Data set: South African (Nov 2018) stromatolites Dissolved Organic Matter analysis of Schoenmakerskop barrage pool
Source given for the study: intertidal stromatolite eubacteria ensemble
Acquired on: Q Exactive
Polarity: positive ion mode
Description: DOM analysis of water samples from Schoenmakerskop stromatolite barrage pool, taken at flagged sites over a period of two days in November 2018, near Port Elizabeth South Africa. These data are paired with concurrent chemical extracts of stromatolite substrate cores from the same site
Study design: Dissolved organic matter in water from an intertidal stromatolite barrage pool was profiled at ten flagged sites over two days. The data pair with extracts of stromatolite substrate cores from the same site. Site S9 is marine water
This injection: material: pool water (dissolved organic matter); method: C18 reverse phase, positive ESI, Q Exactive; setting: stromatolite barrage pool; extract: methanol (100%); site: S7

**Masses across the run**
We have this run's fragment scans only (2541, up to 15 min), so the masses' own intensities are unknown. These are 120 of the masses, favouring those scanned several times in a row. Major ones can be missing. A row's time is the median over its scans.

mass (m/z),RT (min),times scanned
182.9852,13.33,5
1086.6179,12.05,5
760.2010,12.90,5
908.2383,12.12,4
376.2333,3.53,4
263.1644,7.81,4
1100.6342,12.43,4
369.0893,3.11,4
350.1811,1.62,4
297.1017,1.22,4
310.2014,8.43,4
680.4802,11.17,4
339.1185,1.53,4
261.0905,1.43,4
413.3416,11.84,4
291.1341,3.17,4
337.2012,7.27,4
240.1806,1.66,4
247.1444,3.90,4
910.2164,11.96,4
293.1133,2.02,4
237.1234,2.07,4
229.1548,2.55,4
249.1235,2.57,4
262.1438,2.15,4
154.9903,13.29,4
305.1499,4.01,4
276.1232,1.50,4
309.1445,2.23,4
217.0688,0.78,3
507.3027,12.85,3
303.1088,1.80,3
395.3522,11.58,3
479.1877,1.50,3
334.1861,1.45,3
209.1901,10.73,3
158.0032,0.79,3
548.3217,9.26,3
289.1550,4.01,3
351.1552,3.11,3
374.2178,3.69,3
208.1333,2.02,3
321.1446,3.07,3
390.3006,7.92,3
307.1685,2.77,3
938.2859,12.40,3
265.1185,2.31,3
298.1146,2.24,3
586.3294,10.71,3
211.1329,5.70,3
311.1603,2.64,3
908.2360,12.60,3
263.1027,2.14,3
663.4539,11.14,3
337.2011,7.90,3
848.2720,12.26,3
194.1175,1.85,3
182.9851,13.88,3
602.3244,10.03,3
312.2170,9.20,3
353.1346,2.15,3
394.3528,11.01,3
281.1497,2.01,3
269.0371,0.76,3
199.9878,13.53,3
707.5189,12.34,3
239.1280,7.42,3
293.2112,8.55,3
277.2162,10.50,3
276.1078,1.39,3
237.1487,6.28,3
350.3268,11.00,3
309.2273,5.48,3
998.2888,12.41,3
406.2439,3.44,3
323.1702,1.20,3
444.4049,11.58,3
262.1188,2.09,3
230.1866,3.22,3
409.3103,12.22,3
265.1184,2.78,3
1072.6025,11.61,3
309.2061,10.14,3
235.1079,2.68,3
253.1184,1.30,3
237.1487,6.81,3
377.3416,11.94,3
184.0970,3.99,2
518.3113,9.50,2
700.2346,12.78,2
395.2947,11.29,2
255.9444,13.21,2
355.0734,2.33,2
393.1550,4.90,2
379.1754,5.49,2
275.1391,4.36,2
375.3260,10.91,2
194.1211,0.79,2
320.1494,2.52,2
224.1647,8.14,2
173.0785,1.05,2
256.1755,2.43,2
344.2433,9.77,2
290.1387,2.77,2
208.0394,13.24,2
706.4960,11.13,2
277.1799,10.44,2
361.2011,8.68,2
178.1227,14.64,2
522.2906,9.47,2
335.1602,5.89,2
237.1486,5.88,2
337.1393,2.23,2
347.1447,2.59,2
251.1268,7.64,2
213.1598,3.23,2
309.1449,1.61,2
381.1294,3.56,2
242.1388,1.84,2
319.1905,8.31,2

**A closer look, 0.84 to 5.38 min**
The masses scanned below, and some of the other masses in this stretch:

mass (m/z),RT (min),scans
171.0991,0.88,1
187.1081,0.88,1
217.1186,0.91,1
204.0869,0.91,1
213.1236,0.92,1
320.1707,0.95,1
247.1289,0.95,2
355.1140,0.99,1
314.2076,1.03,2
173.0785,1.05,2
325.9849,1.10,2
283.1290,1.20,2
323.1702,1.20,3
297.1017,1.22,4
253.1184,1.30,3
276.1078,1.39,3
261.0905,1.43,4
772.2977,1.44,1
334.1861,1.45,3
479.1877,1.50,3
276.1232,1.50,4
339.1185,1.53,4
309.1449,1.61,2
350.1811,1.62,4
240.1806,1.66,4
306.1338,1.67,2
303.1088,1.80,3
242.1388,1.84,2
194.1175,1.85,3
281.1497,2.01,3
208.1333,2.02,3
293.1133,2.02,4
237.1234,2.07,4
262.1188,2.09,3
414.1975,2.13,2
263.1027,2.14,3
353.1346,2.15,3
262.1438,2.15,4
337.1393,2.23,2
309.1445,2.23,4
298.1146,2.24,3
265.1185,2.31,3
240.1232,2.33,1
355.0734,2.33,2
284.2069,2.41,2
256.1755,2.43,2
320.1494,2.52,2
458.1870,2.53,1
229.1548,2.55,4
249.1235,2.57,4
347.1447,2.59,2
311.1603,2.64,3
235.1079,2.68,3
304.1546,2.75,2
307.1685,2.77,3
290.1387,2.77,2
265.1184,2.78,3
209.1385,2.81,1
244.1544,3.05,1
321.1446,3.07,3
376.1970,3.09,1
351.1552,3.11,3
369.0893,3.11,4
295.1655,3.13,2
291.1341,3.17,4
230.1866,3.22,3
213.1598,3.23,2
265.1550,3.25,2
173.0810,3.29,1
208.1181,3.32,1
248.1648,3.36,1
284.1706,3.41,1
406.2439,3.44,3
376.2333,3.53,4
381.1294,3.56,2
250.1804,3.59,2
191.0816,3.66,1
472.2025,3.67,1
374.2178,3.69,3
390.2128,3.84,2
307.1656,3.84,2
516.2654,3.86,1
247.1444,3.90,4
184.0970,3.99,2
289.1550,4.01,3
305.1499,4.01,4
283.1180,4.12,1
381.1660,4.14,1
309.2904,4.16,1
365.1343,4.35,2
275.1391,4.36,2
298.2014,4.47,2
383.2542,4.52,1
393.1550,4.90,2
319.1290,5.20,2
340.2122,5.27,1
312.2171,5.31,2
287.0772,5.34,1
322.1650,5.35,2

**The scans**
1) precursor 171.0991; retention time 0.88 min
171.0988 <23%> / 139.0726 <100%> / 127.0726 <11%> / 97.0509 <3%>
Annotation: C5H11N6O+; most likely C5H10N6O as [M+H]+. No structure assigned. Likely class: Triazines.
Possible structures for C5H10N6O [M+H]+ (probability): 2-N-(methoxymethyl)-1,3,5-triazine-2,4,6-triamine, COCNc1nc(N)nc(N)n1: 0.46; not listed: 0.54

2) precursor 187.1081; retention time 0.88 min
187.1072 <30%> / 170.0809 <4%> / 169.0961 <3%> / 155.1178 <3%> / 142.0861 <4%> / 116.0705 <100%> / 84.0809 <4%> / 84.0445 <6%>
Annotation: C8H15N2O3+; most likely C8H14N2O3 as [M+H]+. No structure assigned.
Peak assignments: 187.1072 precursor; 170.0809 C8H12NO3+ (NH3 lost); 116.0705 C5H10NO2+ (C3H5NO lost); 84.0445 C4H6NO+ (C4H9NO2 lost)
Possible structures for C8H14N2O3 [M+H]+ (probability): Alanyl-proline, CC(N)C(=O)N1CCCC1C(=O)O: 0.42; not listed: 0.58

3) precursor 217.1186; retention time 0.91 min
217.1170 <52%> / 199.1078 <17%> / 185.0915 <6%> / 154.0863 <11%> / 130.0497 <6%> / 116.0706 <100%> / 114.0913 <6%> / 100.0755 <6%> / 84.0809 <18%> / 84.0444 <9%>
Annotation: C9H17N2O4+; most likely C9H16N2O4 as [M+H]+. No structure assigned. Likely class: Carboxylic acids and derivatives.
Peak assignments: 217.1170 precursor; 199.1078 C9H15N2O3+ (H2O lost); 185.0915 C8H13N2O3+ (CH4O lost); 154.0863 C8H12NO2+ (CH5NO2 lost); 130.0497 C5H8NO3+ (C4H9NO lost); 116.0706 C5H10NO2+ (C4H7NO2 lost); 114.0913 C6H12NO+ (C3H5NO3 lost); 100.0755 C5H10NO+ (C4H7NO3 lost); 84.0809 C5H10N+ (C4H7NO4 lost); 84.0444 C4H6NO+ (C5H11NO3 lost)

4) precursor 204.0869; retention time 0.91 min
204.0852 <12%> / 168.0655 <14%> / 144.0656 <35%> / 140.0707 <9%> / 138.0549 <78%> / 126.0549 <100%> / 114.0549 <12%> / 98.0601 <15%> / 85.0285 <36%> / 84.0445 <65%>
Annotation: Composition C8H14NO5+; not identified further.
Peak assignments: 204.0852 precursor; 168.0655 C8H10NO3+ (2 H2O lost); 144.0656 C6H10NO3+ (C2H4O2 lost); 140.0707 C7H10NO2+ (CH2O2 + H2O lost); 138.0549 C7H8NO2+; 126.0549 C6H8NO2+ (C2H6O3 lost); 114.0549 C5H8NO2+ (C3H6O3 lost); 98.0601 C5H8NO+ (C3H6O4 lost); 85.0285 C4H5O2+ (C4H9NO3 lost); 84.0445 C4H6NO+ (C4H8O4 lost)

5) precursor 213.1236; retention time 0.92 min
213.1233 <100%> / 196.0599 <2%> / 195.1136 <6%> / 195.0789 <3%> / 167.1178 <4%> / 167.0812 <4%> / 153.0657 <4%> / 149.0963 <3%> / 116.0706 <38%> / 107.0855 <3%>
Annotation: C10H17N2O3+; most likely C10H16N2O3 as [M+H]+. No structure assigned.
Peak assignments: 213.1233 precursor; 195.1136 C10H15N2O2+ (H2O lost); 167.1178 C9H15N2O+ (CH2O2 lost); 167.0812 C8H11N2O2+ (C2H6O lost); 153.0657 C7H9N2O2+ (C3H8O lost); 116.0706 C5H10NO2+ (C5H7NO lost); 107.0855 C8H11+ (C2H6N2O3 lost)
Possible structures for C10H16N2O3 [M+H]+ (probability): Pro-Pro, O=C(O)C1CCCN1C(=O)C1CCCN1: 0.24; not listed: 0.76

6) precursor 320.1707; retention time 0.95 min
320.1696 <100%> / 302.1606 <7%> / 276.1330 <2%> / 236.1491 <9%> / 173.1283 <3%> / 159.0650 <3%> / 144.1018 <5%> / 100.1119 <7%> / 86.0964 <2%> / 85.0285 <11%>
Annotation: Ion formula probably C14H26NO7+.
Peak assignments: 320.1696 precursor; 302.1606 C14H24NO6+ (H2O lost); 236.1491 C10H22NO5+ (C4H4O2 lost); 159.0650 C7H11O4+ (C7H15NO3 lost); 144.1018 C7H14NO2+ (C7H12O5 lost); 100.1119 C6H14N+; 86.0964 C5H12N+; 85.0285 C4H5O2+

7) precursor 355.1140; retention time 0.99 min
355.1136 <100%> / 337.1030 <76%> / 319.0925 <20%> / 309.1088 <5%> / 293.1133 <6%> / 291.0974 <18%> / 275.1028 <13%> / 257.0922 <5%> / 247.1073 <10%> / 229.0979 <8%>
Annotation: C15H19N2O8+; most likely C15H18N2O8 as [M+H]+. No structure assigned.
Peak assignments: 355.1136 precursor; 337.1030 C15H17N2O7+ (H2O lost); 319.0925 C15H15N2O6+ (2 H2O lost); 309.1088 C14H17N2O6+ (CH2O2 lost); 293.1133 C14H17N2O5+ (CH2O3 lost); 291.0974 C14H15N2O5+ (CH2O2 + H2O lost); 275.1028 C14H15N2O4+ (CH4O4 lost); 257.0922 C14H13N2O3+; 247.1073 C13H15N2O3+ (C2H4O5 lost); 229.0979 C13H13N2O2+ (C2H6O6 lost)
Possible structures for C15H18N2O8 [M+H]+ (probability): O=C(O)CCCC(NC=CC1=CC(C(=O)O)=NC(C(=O)O)C1)C(=O)O (in silico): 0.08; Nc1c(CC(=O)O)c(N)c(CC(=O)O)c(CC(=O)O)c1CCC(=O)O: 0.04; Nc1c(CCC(=O)O)c(CC(=O)O)c(N)c(CC(=O)O)c1CC(=O)O: 0.03; not listed: 0.85

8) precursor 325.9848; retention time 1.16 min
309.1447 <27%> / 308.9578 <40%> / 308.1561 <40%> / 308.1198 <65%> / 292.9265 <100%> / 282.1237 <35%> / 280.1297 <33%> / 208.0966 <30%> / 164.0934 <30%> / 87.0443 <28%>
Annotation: Losses from the precursor: NH3 to 308.9578. Low-mass fragments fit 87.0443 C4H7O2+.

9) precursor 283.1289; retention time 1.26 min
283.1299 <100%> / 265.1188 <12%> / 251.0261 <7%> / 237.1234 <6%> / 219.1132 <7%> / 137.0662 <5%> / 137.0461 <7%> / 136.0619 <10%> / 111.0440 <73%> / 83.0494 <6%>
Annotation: Composition C13H19N2O5+; not identified further.
Peak assignments: 283.1299 precursor; 265.1188 C13H17N2O4+ (H2O lost); 237.1234 C12H17N2O3+ (CH2O2 lost); 219.1132 C12H15N2O2+ (CH2O2 + H2O lost); 111.0440 C6H7O2+ (C7H12N2O3 lost); 83.0494 C5H7O+

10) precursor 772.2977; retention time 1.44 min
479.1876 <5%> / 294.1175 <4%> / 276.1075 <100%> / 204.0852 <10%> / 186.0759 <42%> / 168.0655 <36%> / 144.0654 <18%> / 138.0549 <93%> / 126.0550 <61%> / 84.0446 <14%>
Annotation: C30H50N3O20+; most likely C30H49N3O20 as [M+H]+. No structure assigned. Likely class: Organooxygen compounds.
Peak assignments: 479.1876 C19H31N2O12+; 294.1175 C11H20NO8+; 276.1075 C11H18NO7+; 186.0759 C8H12NO4+; 168.0655 C8H10NO3+; 144.0654 C6H10NO3+; 138.0549 C7H8NO2+; 126.0550 C6H8NO2+; 84.0446 C4H6NO+
Possible structures for C30H49N3O20 [M+H]+ (probability): CC(=O)NC1C(OC2C(CO)OC(O)C(NC(C)=O)C2OC(C)C(=O)O)OC(CO)C(OC2OC(CO)C(O)C(OC(C)C(=O)O)C2NC(C)=O)C1O: 0.47; CC(=O)NC1C(OC2C(CO)OC(OC3C(CO)OC(O)C(NC(C)=O)C3OC(C)C(=O)O)C(NC(C)=O)C2OC(C)C(=O)O)OC(CO)C(O)C1O (in silico): 0.04; not listed: 0.49

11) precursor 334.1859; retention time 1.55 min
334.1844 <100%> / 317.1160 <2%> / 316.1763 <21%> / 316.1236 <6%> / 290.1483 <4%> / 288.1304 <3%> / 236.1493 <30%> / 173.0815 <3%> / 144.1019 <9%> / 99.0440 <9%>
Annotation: Losses from the precursor: H2O to 316.1763. Ranked ion formulas (unconfirmed): C15H28NO7+, score 0.95. Top candidate: [M+H]+ of C15H27NO7. Assuming C15H28NO7+: fragments: 316.1763 C15H26NO6+, 236.1493 C10H22NO5+, 173.0815 C8H13O4+, 144.1019 C7H14NO2+, 99.0440 C5H7O2+.

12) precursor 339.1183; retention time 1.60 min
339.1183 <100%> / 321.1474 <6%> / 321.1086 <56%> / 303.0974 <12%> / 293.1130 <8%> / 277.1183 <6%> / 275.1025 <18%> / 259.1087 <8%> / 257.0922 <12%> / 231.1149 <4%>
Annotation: C15H19N2O7+; most likely C15H18N2O7 as [M+H]+. No structure assigned.
Peak assignments: 339.1183 precursor; 321.1086 C15H17N2O6+ (H2O lost); 303.0974 C15H15N2O5+ (2 H2O lost); 293.1130 C14H17N2O5+ (CH2O2 lost); 277.1183 C14H17N2O4+ (CH2O3 lost); 275.1025 C14H15N2O4+ (CH2O2 + H2O lost); 257.0922 C14H13N2O3+

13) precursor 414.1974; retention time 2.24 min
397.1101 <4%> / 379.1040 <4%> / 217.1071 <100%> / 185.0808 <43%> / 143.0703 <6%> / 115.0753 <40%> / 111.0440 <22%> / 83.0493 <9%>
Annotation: C16H32NO11+; most likely C16H28O11 as [M+NH4]+. No structure assigned.
Peak assignments: 217.1071 C10H17O5+ (C6H15NO6 lost); 185.0808 C9H13O4+; 143.0703 C7H11O3+; 115.0753 C6H11O2+; 111.0440 C6H7O2+; 83.0493 C5H7O+

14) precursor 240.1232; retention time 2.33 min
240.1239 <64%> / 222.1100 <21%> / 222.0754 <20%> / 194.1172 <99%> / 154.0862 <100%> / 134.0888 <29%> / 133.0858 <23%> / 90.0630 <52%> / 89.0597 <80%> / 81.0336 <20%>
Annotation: C12H18NO4+; most likely C12H17NO4 as [M+H]+. No structure assigned.
Peak assignments: 240.1239 precursor; 194.1172 C11H16NO2+ (CH2O2 lost); 154.0862 C8H12NO2+ (C4H6O2 lost); 89.0597 C4H9O2+ (C8H9NO2 lost); 81.0336 C5H5O+ (C7H13NO3 lost)

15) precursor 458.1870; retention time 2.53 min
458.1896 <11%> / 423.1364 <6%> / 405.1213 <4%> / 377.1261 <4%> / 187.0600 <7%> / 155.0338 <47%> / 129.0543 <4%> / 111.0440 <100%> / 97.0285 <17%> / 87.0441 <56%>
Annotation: C17H32NO13+; most likely C17H28O13 as [M+NH4]+. No structure assigned. Likely class: Organooxygen compounds.
Peak assignments: 458.1896 precursor; 187.0600 C8H11O5+; 155.0338 C7H7O4+; 111.0440 C6H7O2+; 97.0285 C5H5O2+; 87.0441 C4H7O2+

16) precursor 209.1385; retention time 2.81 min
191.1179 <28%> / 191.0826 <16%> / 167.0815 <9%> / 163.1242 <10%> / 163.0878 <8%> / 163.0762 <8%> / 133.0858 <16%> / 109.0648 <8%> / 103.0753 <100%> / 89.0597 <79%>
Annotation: C9H21O5+; most likely C9H20O5 as [M+H]+. No structure assigned.
Peak assignments: 109.0648 C7H9O+; 103.0753 C5H11O2+ (C4H10O3 lost); 89.0597 C4H9O2+ (C5H12O3 lost)
Possible structures for C9H20O5 [M+H]+ (probability): COCCOCCOCCOCCO: 0.44; not listed: 0.56

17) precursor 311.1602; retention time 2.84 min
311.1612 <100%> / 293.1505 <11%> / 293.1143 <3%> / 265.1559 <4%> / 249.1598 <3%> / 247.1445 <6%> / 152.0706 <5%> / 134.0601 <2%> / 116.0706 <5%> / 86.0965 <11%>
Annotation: Ion formula probably C15H23N2O5+.
Peak assignments: 311.1612 precursor; 293.1505 C15H21N2O4+ (H2O lost); 249.1598 C14H21N2O2+ (CH2O3 lost); 247.1445 C14H19N2O2+ (CH2O2 + H2O lost); 152.0706 C8H10NO2+ (C7H13NO3 lost); 134.0601 C8H8NO+ (C7H15NO4 lost); 116.0706 C5H10NO2+ (C10H13NO3 lost); 86.0965 C5H12N+

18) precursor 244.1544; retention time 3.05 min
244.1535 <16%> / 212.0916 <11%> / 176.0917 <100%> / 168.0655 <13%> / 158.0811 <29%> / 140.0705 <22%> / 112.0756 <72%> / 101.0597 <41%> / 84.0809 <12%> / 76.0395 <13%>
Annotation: Composition C12H22NO4+; not identified further. Likely class: Carboxylic acids and derivatives.
Peak assignments: 244.1535 precursor; 176.0917 C7H14NO4+ (C5H8 lost); 158.0811 C7H12NO3+ (C5H10O lost); 140.0705 C7H10NO2+ (C5H12O2 lost); 112.0756 C6H10NO+ (C6H12O3 lost); 101.0597 C5H9O2+ (C7H13NO2 lost); 84.0809 C5H10N+ (C7H12O4 lost); 76.0395 C2H6NO2+ (C10H16O2 lost)

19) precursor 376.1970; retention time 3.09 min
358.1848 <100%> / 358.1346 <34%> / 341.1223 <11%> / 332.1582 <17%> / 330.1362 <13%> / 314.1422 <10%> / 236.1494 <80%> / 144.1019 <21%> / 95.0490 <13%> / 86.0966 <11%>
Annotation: Low-mass fragments fit 144.1019 C7H14NO2+, 95.0490 C6H7O+, 86.0966 C5H12N+.

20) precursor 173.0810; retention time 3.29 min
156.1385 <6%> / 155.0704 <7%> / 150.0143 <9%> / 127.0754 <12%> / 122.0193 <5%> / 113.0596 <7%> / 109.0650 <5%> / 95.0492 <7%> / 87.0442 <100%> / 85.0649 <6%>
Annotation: Composition C8H13O4+; not identified further.
Peak assignments: 155.0704 C8H11O3+ (H2O lost); 127.0754 C7H11O2+ (CH2O2 lost); 113.0596 C6H9O2+ (C2H4O2 lost); 109.0650 C7H9O+ (CH2O2 + H2O lost); 95.0492 C6H7O+ (C2H6O3 lost); 87.0442 C4H7O2+ (C4H6O2 lost); 85.0649 C5H9O+ (C3H4O3 lost)

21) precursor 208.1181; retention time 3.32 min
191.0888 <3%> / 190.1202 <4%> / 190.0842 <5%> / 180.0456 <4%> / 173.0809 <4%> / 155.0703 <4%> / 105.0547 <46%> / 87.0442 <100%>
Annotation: C8H18NO5+; most likely C8H14O5 as [M+NH4]+. No structure assigned.
Peak assignments: 173.0809 C8H13O4+ (H2O + NH3 lost); 105.0547 C4H9O3+ (C4H9NO2 lost); 87.0442 C4H7O2+ (C4H11NO3 lost)
Possible structures for C8H14O5 [M+NH4]+ (probability): CC(O)CC(=O)OC(C)CC(=O)O: 0.18; 4-hydroxybutanoyl 3-hydroxybutanoate, CC(O)CC(=O)OC(=O)CCCO: 0.03; not listed: 0.79

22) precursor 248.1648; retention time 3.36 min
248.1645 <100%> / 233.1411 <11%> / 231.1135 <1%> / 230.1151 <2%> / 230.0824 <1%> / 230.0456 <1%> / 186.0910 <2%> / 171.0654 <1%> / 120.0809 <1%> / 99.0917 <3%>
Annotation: Composition C15H22NO2+; not identified further.
Peak assignments: 248.1645 precursor; 233.1411 C14H19NO2+•; 186.0910 C12H12NO+; 120.0809 C8H10N+ (C7H12O2 lost)

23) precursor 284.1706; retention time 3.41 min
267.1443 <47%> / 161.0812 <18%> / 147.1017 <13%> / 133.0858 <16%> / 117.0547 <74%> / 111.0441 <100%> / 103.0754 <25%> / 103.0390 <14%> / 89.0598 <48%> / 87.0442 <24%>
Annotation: Composition C11H26NO7+; not identified further.
Peak assignments: 267.1443 C11H23O7+ (NH3 lost); 147.1017 C7H15O3+ (C4H11NO4 lost); 117.0547 C5H9O3+; 111.0441 C6H7O2+; 103.0754 C5H11O2+ (C6H15NO5 lost); 103.0390 C4H7O3+; 89.0598 C4H9O2+ (C7H17NO5 lost); 87.0442 C4H7O2+

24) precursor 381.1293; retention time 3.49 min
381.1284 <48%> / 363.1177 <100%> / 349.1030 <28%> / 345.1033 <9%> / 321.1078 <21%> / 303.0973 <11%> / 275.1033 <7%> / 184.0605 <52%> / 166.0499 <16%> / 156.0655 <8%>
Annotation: C17H21N2O8+; most likely C17H20N2O8 as [M+H]+. No structure assigned.
Peak assignments: 381.1284 precursor; 363.1177 C17H19N2O7+ (H2O lost); 349.1030 C16H17N2O7+ (CH4O lost); 321.1078 C15H17N2O6+ (C2H4O2 lost); 303.0973 C15H15N2O5+ (C2H6O3 lost); 275.1033 C14H15N2O4+ (C3H6O4 lost); 184.0605 C8H10NO4+ (C9H11NO4 lost); 166.0499 C8H8NO3+; 156.0655 C7H10NO3+

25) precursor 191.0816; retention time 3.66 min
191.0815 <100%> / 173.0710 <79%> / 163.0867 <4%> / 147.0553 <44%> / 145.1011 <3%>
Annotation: C10H11N2O2+; most likely C10H10N2O2 as [M+H]+. No structure assigned.
Peak assignments: 191.0815 precursor; 173.0710 C10H9N2O+ (H2O lost); 163.0867 C9H11N2O+ (CO lost); 147.0553 C8H7N2O+ (C2H4O lost)
Possible structures for C10H10N2O2 [M+H]+ (probability): 2-[(1S)-1-hydroxyethyl]-1H-quinazolin-4-one, CC(O)c1nc(O)c2ccccc2n1: 0.13; O=c1[nH]c2cccc3c2n1CCC3O: 0.06; 2-hydroxy-2,3-dihydro-1H-pyrazolo[1,2-a]indazol-5-one, O=c1c2ccccc2n2n1CC(O)C2: 0.04; not listed: 0.77

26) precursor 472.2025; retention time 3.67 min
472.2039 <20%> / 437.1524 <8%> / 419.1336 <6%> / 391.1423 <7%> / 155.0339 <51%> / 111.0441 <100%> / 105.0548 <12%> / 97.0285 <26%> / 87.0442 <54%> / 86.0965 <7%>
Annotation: C18H34NO13+; most likely C18H30O13 as [M+NH4]+. No structure assigned. Likely class: Organooxygen compounds.
Peak assignments: 472.2039 precursor; 155.0339 C7H7O4+; 111.0441 C6H7O2+; 105.0548 C4H9O3+; 97.0285 C5H5O2+; 87.0442 C4H7O2+

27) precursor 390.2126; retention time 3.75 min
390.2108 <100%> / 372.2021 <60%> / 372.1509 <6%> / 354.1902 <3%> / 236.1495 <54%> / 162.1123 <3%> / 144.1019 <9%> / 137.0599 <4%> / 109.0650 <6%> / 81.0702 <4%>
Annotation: Ion formula probably C18H32NO8+.
Peak assignments: 390.2108 precursor; 372.2021 C18H30NO7+ (H2O lost); 354.1902 C18H28NO6+ (2 H2O lost); 236.1495 C10H22NO5+ (C8H10O3 lost); 162.1123 C7H16NO3+; 144.1019 C7H14NO2+; 137.0599 C8H9O2+; 109.0650 C7H9O+; 81.0702 C6H9+

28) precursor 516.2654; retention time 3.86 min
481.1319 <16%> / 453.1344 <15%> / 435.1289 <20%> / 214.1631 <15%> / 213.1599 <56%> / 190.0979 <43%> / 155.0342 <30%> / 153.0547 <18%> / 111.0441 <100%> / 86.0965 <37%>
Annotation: Low-mass fragments fit 155.0342 C7H7O4+, 153.0547 C8H9O3+, 111.0441 C6H7O2+, 86.0965 C5H12N+. Commonly read as 86.0965 (leucine or isoleucine immonium), though other structures fit.

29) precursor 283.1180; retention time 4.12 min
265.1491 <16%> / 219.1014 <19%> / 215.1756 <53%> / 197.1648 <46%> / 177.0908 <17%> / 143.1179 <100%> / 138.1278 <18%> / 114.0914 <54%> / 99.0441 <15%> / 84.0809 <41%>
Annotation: Losses from the precursor: CH2O2 + H2O to 219.1014. Low-mass fragments fit 143.1179 C7H15N2O+, 114.0914 C6H12NO+, 99.0441 C5H7O2+, 84.0809 C5H10N+. Commonly read as 84.0809 (lysine or pipecolate immonium), though other structures fit.

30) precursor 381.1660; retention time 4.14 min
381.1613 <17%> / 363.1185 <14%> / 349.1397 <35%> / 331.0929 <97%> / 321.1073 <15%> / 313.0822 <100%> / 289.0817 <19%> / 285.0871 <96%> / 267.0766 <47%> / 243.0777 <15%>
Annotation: Losses from the precursor: CH4O to 349.1397.

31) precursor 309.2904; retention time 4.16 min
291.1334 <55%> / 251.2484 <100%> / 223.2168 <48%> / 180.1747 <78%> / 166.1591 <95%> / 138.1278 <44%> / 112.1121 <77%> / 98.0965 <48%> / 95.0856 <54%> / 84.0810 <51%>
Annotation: C19H37N2O+; most likely C19H36N2O as [M+H]+. No structure assigned.
Peak assignments: 251.2484 C16H31N2+ (C3H6O lost); 223.2168 C14H27N2+ (C5H10O lost); 180.1747 C12H22N+ (C7H15NO lost); 166.1591 C11H20N+ (C8H17NO lost); 138.1278 C9H16N+ (C10H21NO lost); 112.1121 C7H14N+ (C12H23NO lost); 98.0965 C6H12N+; 95.0856 C7H11+; 84.0810 C5H10N+

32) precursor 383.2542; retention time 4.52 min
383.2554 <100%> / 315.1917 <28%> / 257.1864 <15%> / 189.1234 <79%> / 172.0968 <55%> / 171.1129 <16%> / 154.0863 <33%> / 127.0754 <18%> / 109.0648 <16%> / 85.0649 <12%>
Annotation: Losses from the precursor: C5H8 to 315.1917. Ranked ion formulas (unconfirmed): C20H35N2O5+, score 0.57. Top candidate: [M+H]+ of C20H34N2O5. Assuming C20H35N2O5+: assigned product ions: 315.1917 C15H27N2O5+, 257.1864 C13H25N2O3+, 189.1234 C8H17N2O3+, 172.0968 C8H14NO3+, 171.1129 C8H15N2O2+, 154.0863 C8H12NO2+, 127.0754 C7H11O2+, 109.0648 C7H9O+, 85.0649 C5H9O+.

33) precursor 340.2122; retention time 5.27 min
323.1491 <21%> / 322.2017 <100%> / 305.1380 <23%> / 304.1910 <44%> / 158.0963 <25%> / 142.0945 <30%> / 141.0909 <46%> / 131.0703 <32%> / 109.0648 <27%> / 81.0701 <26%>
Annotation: Ion formula probably C18H30NO5+.
Peak assignments: 322.2017 C18H28NO4+ (H2O lost); 304.1910 C18H26NO3+ (2 H2O lost); 158.0963 C11H12N+; 141.0909 C8H13O2+ (C10H17NO3 lost); 131.0703 C6H11O3+; 109.0648 C7H9O+; 81.0701 C6H9+

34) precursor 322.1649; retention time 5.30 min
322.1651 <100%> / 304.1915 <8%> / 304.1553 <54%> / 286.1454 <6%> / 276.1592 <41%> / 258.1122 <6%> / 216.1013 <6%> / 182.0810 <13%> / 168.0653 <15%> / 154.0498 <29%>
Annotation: C17H24NO5+; most likely C17H23NO5 as [M+H]+. No structure assigned.
Peak assignments: 322.1651 precursor; 276.1592 C16H22NO3+ (CH2O2 lost); 258.1122 C15H16NO3+; 216.1013 C13H14NO2+ (C4H10O3 lost); 182.0810 C9H12NO3+ (C8H12O2 lost); 168.0653 C8H10NO3+ (C9H14O2 lost); 154.0498 C7H8NO3+ (C10H16O2 lost)

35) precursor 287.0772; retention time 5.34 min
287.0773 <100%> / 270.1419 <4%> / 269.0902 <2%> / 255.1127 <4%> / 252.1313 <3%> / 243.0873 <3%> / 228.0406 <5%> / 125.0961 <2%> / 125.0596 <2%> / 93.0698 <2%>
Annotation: Losses from the precursor: CO2 to 243.0873. Low-mass fragments fit 125.0961 C8H13O+, 125.0596 C7H9O2+, 93.0698 C7H9+.

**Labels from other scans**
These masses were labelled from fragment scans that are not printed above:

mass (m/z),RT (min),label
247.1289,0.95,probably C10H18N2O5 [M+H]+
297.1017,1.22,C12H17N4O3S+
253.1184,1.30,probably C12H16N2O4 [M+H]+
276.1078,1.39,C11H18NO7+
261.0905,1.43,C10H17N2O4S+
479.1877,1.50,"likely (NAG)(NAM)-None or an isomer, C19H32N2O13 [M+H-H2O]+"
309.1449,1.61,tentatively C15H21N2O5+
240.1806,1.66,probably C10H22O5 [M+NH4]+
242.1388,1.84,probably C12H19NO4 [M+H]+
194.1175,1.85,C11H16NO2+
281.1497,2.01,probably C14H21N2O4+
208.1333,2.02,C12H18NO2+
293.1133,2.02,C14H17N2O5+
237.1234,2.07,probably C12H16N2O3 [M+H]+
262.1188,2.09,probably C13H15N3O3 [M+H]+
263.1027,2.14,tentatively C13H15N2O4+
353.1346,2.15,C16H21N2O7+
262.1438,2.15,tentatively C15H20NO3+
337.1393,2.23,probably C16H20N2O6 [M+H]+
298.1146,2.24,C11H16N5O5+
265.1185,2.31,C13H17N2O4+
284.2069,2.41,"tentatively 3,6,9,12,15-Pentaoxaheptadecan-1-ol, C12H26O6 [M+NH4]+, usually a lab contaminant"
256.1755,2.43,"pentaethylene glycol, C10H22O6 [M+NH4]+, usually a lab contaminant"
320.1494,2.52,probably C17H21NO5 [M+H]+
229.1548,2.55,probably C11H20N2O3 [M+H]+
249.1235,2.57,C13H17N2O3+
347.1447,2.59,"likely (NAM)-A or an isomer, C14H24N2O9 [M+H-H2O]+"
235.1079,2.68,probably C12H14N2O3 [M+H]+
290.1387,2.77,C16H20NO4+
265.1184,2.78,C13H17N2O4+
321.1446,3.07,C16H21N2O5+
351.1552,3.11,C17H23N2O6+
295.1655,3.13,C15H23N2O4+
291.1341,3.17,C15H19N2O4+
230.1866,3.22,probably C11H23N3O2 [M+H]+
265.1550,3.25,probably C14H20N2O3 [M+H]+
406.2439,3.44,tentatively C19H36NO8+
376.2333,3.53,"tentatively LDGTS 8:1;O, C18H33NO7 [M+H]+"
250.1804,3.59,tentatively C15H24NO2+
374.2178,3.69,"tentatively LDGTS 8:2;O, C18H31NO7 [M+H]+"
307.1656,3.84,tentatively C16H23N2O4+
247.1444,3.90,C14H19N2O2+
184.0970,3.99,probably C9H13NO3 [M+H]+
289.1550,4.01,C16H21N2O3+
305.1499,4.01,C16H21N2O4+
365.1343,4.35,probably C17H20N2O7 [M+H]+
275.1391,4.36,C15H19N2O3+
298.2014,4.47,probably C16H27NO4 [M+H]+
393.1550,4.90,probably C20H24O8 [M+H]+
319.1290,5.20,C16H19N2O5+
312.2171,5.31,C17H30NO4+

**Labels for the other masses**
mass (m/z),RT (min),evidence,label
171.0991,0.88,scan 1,probably C5H10N6O [M+H]+
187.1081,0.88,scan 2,probably C8H14N2O3 [M+H]+
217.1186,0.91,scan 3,probably C9H16N2O4 [M+H]+
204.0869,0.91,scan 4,C8H14NO5+
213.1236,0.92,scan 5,probably C10H16N2O3 [M+H]+
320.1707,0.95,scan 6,tentatively C14H26NO7+
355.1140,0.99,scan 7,probably C15H18N2O8 [M+H]+
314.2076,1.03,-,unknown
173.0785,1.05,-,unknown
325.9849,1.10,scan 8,unknown
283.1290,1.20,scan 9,C13H19N2O5+
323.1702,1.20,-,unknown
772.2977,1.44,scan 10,probably C30H49N3O20 [M+H]+
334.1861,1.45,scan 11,unknown
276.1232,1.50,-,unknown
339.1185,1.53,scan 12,probably C15H18N2O7 [M+H]+
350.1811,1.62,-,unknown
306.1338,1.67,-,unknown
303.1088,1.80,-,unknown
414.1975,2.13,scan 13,probably C16H28O11 [M+NH4]+
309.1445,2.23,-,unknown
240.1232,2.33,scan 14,probably C12H17NO4 [M+H]+
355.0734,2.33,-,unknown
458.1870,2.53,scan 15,probably C17H28O13 [M+NH4]+
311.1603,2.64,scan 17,tentatively C15H23N2O5+
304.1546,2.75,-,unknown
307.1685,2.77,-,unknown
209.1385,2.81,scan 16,probably C9H20O5 [M+H]+
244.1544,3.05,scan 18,C12H22NO4+
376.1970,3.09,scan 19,unknown
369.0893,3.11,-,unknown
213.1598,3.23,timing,probably [M+H-NH3]+ of the molecule that gives 230.1866 (C11H23N3O2)
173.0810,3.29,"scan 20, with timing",probably [M+H-H2O]+ of the molecule that gives 208.1181 (C8H14O5)
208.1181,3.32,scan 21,probably C8H14O5 [M+NH4]+
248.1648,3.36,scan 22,C15H22NO2+
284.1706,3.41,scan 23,C11H26NO7+
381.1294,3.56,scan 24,probably C17H20N2O8 [M+H]+
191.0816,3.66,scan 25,probably C10H10N2O2 [M+H]+
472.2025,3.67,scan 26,probably C18H30O13 [M+NH4]+
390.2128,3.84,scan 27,tentatively C18H32NO8+
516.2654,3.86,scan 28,unknown
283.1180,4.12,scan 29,unknown
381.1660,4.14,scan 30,unknown
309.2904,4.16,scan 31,probably C19H36N2O [M+H]+
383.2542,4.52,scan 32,unknown
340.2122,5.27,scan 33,tentatively C18H30NO5+
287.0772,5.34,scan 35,unknown
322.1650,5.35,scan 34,probably C17H23NO5 [M+H]+

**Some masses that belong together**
- At 3.22 min, 2 masses probably come from one molecule, C11H23N3O2: 230.1866 [M+H]+ and 213.1598 [M+H-NH3]+.
- At 3.32 min, 2 masses probably come from one molecule, C8H14O5: 208.1181 [M+NH4]+ and 173.0810 [M+H-H2O]+.